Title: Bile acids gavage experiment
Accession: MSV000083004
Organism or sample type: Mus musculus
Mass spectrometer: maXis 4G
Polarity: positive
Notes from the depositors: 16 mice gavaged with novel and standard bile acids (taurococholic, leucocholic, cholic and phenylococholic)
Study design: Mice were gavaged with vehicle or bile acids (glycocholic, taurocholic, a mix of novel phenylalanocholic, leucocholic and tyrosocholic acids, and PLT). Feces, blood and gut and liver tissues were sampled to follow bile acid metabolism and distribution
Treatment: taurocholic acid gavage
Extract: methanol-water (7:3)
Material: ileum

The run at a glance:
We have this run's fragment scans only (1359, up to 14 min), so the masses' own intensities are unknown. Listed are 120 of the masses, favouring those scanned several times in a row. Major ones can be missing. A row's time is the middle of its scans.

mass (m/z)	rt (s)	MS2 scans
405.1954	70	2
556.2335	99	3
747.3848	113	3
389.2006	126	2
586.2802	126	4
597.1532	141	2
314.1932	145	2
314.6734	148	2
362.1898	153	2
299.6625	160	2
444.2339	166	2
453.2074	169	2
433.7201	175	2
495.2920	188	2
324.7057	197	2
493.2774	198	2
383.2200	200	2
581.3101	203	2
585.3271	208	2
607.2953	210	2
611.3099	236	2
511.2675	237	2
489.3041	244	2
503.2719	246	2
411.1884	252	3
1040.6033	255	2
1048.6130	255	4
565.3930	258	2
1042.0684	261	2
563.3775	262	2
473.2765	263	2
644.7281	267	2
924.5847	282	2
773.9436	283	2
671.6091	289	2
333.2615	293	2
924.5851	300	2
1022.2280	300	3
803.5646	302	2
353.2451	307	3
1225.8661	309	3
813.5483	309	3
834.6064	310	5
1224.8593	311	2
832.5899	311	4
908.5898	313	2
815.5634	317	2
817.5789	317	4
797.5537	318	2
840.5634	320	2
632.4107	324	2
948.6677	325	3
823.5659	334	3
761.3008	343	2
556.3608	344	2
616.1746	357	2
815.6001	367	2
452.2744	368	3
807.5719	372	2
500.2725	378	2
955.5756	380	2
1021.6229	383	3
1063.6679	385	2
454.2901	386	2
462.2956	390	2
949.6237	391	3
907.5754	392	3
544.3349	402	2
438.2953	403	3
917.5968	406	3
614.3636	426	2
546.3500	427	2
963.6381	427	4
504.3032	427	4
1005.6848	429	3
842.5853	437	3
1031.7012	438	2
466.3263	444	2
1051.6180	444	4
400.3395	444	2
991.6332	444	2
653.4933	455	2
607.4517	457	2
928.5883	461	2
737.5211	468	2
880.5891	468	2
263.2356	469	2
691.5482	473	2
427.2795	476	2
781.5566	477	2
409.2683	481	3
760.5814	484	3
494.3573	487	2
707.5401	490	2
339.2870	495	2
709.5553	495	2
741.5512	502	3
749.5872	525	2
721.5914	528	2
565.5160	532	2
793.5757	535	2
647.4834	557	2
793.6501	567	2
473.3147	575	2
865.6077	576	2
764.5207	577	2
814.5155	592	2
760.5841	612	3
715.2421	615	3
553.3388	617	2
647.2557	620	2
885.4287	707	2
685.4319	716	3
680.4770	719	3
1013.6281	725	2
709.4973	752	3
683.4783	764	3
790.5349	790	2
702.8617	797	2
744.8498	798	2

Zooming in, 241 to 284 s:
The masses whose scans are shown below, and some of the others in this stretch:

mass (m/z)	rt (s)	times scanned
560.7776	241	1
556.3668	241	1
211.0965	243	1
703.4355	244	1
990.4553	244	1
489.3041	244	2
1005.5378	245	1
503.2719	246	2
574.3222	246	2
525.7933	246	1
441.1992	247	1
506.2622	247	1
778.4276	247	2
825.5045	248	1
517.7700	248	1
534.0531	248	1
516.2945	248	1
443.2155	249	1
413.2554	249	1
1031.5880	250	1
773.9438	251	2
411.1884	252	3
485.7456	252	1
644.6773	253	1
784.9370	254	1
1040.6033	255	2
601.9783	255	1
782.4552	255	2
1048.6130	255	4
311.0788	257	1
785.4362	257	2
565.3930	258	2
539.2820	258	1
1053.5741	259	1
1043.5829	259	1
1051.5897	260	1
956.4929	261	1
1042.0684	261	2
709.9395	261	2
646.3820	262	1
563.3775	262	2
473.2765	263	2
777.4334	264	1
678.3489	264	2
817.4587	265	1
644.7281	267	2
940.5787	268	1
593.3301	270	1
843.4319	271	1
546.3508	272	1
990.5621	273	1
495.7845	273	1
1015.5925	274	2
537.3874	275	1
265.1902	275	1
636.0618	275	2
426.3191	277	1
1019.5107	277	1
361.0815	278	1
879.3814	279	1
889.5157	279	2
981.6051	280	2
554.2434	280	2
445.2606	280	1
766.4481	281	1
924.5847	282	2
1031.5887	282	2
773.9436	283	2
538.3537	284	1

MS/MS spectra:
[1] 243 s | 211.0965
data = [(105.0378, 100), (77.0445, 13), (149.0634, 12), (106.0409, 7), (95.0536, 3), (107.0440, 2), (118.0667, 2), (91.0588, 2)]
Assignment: Ion formula probably C11H15O4+. This scan alone may not settle the call. Much of the strong signal is not assigned to this ion.

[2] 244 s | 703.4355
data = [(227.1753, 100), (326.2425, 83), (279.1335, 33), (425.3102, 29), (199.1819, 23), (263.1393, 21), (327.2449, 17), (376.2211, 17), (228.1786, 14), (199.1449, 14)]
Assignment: C36H59N6O8+; most likely C36H58N6O8 as [M+H]+. No structure assigned.
Chance of each structure for C36H58N6O8 [M+H]+: 0.11 CC(C)CC(N)C(=O)NC(CC(C)C)C(=O)NC(C(=O)NC(C(=O)NC(Cc1ccc(O)cc1)C(=O)N1CCCC1C(=O)O)C(C)C)C(C)C (in silico) | 0.89 other
Annotated peaks: 199.1449 C10H19N2O2+ | 227.1753 C12H23N2O2+ | 263.1393 C14H19N2O3+ | 279.1335 C14H19N2O4+

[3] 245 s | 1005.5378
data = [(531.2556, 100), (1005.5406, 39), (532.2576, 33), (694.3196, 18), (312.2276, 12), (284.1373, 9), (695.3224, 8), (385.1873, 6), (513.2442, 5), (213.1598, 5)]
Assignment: Ion formula probably C50H73N10O12+. Much of the strong signal is not assigned to this ion.

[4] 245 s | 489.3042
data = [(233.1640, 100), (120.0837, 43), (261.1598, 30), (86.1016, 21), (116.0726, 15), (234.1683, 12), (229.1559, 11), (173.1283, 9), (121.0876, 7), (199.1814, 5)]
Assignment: C26H41N4O5+; most likely C26H40N4O5 as [M+H]+. No structure assigned.
Annotated peaks: 173.1283 C8H17N2O2+ | 199.1814 C11H23N2O+ | 229.1559 C11H21N2O3+ | 233.1640 C14H21N2O+ | 261.1598 C15H21N2O2+

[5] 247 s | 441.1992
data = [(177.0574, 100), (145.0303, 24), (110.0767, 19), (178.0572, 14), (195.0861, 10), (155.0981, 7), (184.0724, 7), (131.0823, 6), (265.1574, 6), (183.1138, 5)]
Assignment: Likely Diferuloyl putrescine, COc1cc(C=CC(=O)NCCCCNC(=O)C=Cc2ccc(O)c(OC)c2)ccc1O or a close isomer (C24H28N2O6, [M+H]+).
Chance of each structure for C24H28N2O6 [M+H]+: 0.47 Diferuloyl putrescine, COc1cc(C=CC(=O)NCCCCNC(=O)C=Cc2ccc(O)c(OC)c2)ccc1O | 0.13 COc1ccc(C=CC(=O)NCCCCNC(=O)C=Cc2ccc(OC)c(O)c2)cc1O | 0.40 other
Annotated peaks: 131.0823 C5H11N2O2+ | 177.0574 C13H7N+• | 183.1138 C9H15N2O2+ | 195.0861 C7H15O6+

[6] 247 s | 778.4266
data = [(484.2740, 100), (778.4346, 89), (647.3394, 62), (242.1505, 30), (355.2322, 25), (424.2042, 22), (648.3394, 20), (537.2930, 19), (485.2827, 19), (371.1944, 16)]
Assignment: C37H60N7O11+; most likely C37H59N7O11 as [M+H]+. No structure assigned.
Annotated peaks: 242.1505 C11H20N3O3+ | 485.2827 C19H41N4O10+ | 537.2930 C26H41N4O8+ | 647.3394 C31H47N6O9+ | 778.4346 C37H60N7O11+ (precursor)

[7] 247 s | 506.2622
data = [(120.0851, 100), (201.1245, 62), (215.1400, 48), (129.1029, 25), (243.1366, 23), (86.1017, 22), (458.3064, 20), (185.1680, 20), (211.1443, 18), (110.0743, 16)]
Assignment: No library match. No confident formula. Low-mass fragments fit 129.1029 C6H13N2O+.

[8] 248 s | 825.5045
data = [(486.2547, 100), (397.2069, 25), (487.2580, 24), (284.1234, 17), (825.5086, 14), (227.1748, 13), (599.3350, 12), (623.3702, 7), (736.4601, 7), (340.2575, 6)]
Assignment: Ion formula probably C39H69N8O11+.
Annotated peaks: 227.1748 C12H23N2O2+ | 284.1234 C12H18N3O5+ | 340.2575 C13H34N5O5+ | 599.3350 C22H47N8O11+ | 736.4601 C36H62N7O9+ | 825.5086 C39H69N8O11+ (precursor)

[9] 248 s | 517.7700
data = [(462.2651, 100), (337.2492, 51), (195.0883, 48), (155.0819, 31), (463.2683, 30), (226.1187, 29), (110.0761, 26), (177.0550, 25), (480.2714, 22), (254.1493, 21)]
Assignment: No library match. No confident formula. Low-mass fragments fit 155.0819 C7H11N2O2+.

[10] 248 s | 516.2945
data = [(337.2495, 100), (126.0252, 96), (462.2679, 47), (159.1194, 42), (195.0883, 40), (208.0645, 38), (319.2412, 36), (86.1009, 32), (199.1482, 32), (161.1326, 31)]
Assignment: Ion formula C26H46NO7S+; adduct and structure open. Class: Steroids and steroid derivatives.
Annotated peaks: 159.1194 C9H19S+ | 161.1326 C12H17+ | 195.0883 C10H13NO3+• | 199.1482 C15H19+ | 208.0645 C7H14NO4S+ | 319.2412 C24H31+ | 462.2679 C26H40NO4S+

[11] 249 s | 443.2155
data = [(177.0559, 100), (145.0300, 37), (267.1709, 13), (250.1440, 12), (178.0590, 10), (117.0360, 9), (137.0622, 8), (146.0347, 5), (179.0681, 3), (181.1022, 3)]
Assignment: Ion formula C24H31N2O6+; adduct and structure open.

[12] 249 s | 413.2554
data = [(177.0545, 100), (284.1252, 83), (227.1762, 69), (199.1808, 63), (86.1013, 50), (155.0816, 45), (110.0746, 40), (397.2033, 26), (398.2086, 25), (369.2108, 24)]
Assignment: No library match. No confident formula. Low-mass fragments fit 155.0816 C7H11N2O2+.

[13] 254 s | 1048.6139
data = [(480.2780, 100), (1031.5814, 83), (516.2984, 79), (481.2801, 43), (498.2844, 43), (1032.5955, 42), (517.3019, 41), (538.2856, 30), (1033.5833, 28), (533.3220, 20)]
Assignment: Ion formula C52H94N3O14S2+; adduct and structure open. This ion alone may not settle the call.
Annotated peaks: 1032.5955 C52H92N2O14S2+•

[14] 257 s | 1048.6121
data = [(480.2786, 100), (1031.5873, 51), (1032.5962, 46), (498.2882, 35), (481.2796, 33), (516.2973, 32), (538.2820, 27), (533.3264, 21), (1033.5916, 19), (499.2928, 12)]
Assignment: Ion formula C52H94N3O14S2+; adduct and structure open. This ion alone may not settle the call.
Annotated peaks: 1031.5873 C52H91N2O14S2+ | 1032.5962 C52H92N2O14S2+• | 1033.5916 C51H91N3O14S2+•

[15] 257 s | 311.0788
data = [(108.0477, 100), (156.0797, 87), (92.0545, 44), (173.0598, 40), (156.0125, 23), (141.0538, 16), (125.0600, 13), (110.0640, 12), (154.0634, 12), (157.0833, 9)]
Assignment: [M+H]+ of C12H14N4O4S, probably Sulfadimethoxine, COc1cc(NS(=O)(=O)c2ccc(N)cc2)nc(OC)n1. Class: Benzene and substituted derivatives.
Chance of each structure for C12H14N4O4S [M+H]+: 0.78 Sulfadimethoxine, COc1cc(NS(=O)(=O)c2ccc(N)cc2)nc(OC)n1 | 0.08 Sulfadoxine, COc1ncnc(NS(=O)(=O)c2ccc(N)cc2)c1OC | 0.07 sulphamoprine, COc1cc(OC)nc(NS(=O)(=O)c2ccc(N)cc2)n1 | 0.07 other
Annotated peaks: 108.0477 C3H10NOS+ | 125.0600 C7H9O2+ | 154.0634 C8H10O3+• | 156.0125 C6H6NO2S+ from *S(=O)(=O)c1ccc(N)cc1

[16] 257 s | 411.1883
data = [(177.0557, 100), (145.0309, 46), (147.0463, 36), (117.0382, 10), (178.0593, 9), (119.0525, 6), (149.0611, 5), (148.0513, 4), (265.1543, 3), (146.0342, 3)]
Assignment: [M+H]+ of C23H26N2O5, probably COc1cc(C=CC(=O)NCCCCNC(=O)C=Cc2ccc(O)cc2)ccc1O. Class: Cinnamic acids and derivatives. This scan alone may not settle the call.
Chance of each structure for C23H26N2O5 [M+H]+: 0.74 COc1cc(C=CC(=O)NCCCCNC(=O)C=Cc2ccc(O)cc2)ccc1O | 0.26 other
Annotated peaks: 177.0557 C10H9O3+ feruloyl acylium

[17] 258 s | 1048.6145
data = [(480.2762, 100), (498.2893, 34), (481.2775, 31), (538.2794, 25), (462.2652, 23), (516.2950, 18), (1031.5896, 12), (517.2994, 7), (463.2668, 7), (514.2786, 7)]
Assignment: Ion formula C52H94N3O14S2+; adduct and structure open. This ion alone may not settle the call.
Annotated peaks: 1031.5896 C52H91N2O14S2+

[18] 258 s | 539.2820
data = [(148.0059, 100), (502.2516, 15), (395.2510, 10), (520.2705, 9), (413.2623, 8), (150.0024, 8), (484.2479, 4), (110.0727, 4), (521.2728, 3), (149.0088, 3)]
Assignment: Ion formula probably C26H45NNaO7S+. What was isolated is the M+1 isotope of that ion.

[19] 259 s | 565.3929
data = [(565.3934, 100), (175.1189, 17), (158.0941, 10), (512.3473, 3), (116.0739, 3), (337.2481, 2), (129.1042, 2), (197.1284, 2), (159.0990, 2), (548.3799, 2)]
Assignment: C30H53N4O6+; most likely C30H52N4O6 as [M+H]+. No structure assigned.
Annotated peaks: 175.1189 C6H15N4O2+ | 197.1284 C10H17N2O2+ | 337.2481 C19H33N2O3+ | 512.3473 C30H46N3O4+ | 565.3934 C30H53N4O6+ (precursor)

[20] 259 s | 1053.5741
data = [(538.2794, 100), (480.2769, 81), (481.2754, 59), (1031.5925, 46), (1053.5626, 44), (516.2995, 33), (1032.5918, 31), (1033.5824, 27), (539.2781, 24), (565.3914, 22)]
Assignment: Ion formula probably C52H90N2NaO14S2+. Much of the strong signal is not assigned to this ion.

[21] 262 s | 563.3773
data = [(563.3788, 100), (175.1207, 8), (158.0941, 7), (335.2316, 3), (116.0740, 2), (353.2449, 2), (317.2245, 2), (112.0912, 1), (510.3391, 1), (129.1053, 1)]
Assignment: Ion formula C30H51N4O6+; adduct and structure open. Class: Steroids and steroid derivatives.
Annotated peaks: 335.2316 C19H31N2O3+ | 353.2449 C19H33N2O4+ | 510.3391 C26H46N4O6+• | 563.3788 C30H51N4O6+ (precursor)

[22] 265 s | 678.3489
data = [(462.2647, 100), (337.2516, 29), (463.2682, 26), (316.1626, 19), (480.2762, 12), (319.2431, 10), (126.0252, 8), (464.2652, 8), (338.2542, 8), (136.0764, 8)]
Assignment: C32H56NO12S+; most likely C32H55NO12S as [M+H]+. No structure assigned.
Chance of each structure for C32H55NO12S [M+H]+: 0.44 CC(CCC(=O)NCCS(=O)(=O)O)C1CCC2C3C(O)CC4CC(OC5OC(CO)C(O)C(O)C5O)CCC4(C)C3CC(O)C12C | 0.56 other
Annotated peaks: 136.0764 C8H10NO+ | 319.2431 C24H31+ | 337.2516 C24H33O+ | 464.2652 C25H38NO7+

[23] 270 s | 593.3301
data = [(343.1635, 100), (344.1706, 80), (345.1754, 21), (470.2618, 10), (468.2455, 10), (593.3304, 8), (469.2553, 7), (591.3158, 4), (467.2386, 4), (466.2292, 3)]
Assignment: C33H45N4O6+; most likely C33H44N4O6 as [M+H]+. No structure assigned.

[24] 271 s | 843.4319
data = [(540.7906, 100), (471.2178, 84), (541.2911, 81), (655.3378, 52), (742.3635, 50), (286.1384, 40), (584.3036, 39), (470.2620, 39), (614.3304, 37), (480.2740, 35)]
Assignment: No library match. No confident formula.

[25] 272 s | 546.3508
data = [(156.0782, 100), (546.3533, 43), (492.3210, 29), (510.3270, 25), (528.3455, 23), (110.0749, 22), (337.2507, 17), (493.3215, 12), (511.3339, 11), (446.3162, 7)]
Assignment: Formula C30H47N3O6, ion [M+H]+. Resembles His-CA (CC(CCC(=O)NC(Cc1c[nH]cn1)C(=O)O)C1CCC2C3C(O)CC4CC(O)CCC4(C)C3CC(O)C12C) but not peak for peak; possibly an isomer.
Annotated peaks: 337.2507 C19H33N2O3+ | 446.3162 C29H40N3O+ | 492.3210 C30H42N3O3+ | 528.3455 C30H46N3O5+ | 546.3533 C30H48N3O6+ (precursor)

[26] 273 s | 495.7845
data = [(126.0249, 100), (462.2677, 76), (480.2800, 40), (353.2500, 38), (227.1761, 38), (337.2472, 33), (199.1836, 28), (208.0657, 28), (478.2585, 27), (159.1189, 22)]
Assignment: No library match. No confident formula.

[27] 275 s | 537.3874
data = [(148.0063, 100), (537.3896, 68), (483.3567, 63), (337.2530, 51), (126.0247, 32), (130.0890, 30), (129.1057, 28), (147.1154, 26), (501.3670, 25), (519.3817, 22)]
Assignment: C30H53N2O6+; most likely C30H52N2O6 as [M+H]+. No structure assigned.

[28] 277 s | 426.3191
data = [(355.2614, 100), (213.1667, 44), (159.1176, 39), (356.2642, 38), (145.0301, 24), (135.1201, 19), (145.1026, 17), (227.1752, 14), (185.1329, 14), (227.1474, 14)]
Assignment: Ion formula C24H44NO5+; adduct and structure open. Much of the strong signal is not assigned to this ion.

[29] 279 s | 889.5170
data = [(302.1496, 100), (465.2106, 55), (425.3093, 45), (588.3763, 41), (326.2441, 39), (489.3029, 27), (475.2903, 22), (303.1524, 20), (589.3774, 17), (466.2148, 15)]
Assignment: Tentatively CC(C)CC(N)C(=O)NC(CC(C)C)C(=O)NC(C(=O)NC(C(=O)NC(Cc1ccc(O)cc1)C(=O)N1CCCC1C(=O)NC(Cc1c[nH]c2ccccc12)C(=O)O)C(C)C)C(C)C or a related isomer (C47H68N8O9, [M+H]+). Class: Polypeptides.
Annotated peaks: 302.1496 C16H20N3O3+ | 326.2441 C17H32N3O3+ | 588.3763 C31H50N5O6+

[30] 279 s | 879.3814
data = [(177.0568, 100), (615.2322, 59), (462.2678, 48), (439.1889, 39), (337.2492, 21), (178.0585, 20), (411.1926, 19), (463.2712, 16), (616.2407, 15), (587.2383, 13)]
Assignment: Ion formula probably C48H55N4O12+. This scan alone may not settle the call.
Annotated peaks: 177.0568 C13H7N+• | 337.2492 C19H33N2O3+ | 411.1926 C23H27N2O5+ | 616.2407 C31H38NO12+

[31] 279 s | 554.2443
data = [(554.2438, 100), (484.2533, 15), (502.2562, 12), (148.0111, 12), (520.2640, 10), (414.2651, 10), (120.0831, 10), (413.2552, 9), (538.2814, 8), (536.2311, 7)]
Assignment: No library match. Tentative formulas, best first: C27H37N3NaO8+ 0.10.

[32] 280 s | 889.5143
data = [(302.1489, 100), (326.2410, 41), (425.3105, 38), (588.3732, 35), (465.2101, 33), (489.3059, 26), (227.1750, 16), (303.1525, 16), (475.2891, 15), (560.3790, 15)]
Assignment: Tentatively CC(C)CC(N)C(=O)NC(CC(C)C)C(=O)NC(C(=O)NC(C(=O)NC(Cc1ccc(O)cc1)C(=O)N1CCCC1C(=O)NC(Cc1c[nH]c2ccccc12)C(=O)O)C(C)C)C(C)C or a related isomer (C47H68N8O9, [M+H]+).
Annotated peaks: 227.1750 C12H23N2O2+ | 326.2410 C12H32N5O5+

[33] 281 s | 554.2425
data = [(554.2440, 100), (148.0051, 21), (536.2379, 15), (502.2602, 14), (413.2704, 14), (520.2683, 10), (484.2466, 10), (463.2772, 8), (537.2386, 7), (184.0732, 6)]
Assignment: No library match. No confident formula.

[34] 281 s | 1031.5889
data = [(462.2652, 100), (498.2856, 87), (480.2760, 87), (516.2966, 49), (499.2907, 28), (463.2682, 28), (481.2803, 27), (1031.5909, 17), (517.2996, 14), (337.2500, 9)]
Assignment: Ion formula C52H91N2O14S2+; adduct and structure open. Class: Steroids and steroid derivatives.
Annotated peaks: 337.2500 C19H33N2O3+ | 462.2652 C29H36NO4+ | 1031.5909 C52H91N2O14S2+ (precursor)

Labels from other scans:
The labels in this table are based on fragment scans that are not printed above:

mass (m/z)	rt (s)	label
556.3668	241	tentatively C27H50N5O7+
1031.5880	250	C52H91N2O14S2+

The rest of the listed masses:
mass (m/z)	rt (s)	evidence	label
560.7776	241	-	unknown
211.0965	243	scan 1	tentatively C11H15O4+ (the spectrum may be mixed)
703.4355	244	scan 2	probably C36H58N6O8 [M+H]+
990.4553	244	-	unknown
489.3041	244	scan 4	probably C26H40N4O5 [M+H]+
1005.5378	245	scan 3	tentatively C50H73N10O12+ (the spectrum may be mixed)
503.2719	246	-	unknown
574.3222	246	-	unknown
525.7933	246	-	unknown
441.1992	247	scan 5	likely Diferuloyl putrescine or an isomer, C24H28N2O6 [M+H]+
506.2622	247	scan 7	unknown
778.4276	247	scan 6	probably C37H59N7O11 [M+H]+
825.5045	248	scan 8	tentatively C39H69N8O11+
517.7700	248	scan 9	unknown
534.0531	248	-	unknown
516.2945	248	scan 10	C26H46NO7S+
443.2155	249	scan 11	probably C24H31N2O6+
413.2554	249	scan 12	unknown
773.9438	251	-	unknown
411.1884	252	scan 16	likely COc1cc(C=CC(=O)NCCCCNC(=O)C=Cc2ccc(O)cc2)ccc1O, C23H26N2O5 [M+H]+
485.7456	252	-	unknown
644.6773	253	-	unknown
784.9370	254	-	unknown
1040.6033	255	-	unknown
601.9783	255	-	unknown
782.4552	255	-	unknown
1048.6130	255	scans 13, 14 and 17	probably C52H94N3O14S2+
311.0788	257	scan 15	likely Sulfadimethoxine, C12H14N4O4S [M+H]+, often an added standard
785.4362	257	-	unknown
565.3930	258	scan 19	probably C30H52N4O6 [M+H]+
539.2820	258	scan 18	perhaps an isotope peak of C26H45NNaO7S+
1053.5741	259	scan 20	tentatively C52H90N2NaO14S2+ (the spectrum may be mixed)
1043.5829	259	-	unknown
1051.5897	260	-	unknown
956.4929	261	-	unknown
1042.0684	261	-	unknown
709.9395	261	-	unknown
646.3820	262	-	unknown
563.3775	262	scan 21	C30H51N4O6+
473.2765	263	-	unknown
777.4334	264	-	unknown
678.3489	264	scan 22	probably C32H55NO12S [M+H]+
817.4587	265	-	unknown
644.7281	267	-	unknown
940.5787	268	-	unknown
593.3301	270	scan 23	probably C33H44N4O6 [M+H]+
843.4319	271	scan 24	unknown
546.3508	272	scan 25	tentatively His-CA or an isomer, C30H47N3O6 [M+H]+
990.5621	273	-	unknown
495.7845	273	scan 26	unknown
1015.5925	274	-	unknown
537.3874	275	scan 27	probably C30H52N2O6 [M+H]+
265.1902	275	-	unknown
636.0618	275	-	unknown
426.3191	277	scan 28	probably C24H44NO5+ (the spectrum may be mixed)
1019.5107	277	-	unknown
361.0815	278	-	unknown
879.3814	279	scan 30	tentatively C48H55N4O12+
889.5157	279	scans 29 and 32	tentatively CC(C)CC(N)C(=O)NC(CC(C)C)C(=O)NC(C(=O)NC(C(=O)NC(Cc1ccc(O)cc1)C(=O)N1CCCC1C(=O)NC(Cc1c[nH]c2ccccc12)C(=O)O)C(C)C)C(C)C or an isomer, C47H68N8O9 [M+H]+
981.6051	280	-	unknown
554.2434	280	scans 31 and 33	unknown
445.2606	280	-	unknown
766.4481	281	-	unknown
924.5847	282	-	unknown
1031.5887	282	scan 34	C52H91N2O14S2+
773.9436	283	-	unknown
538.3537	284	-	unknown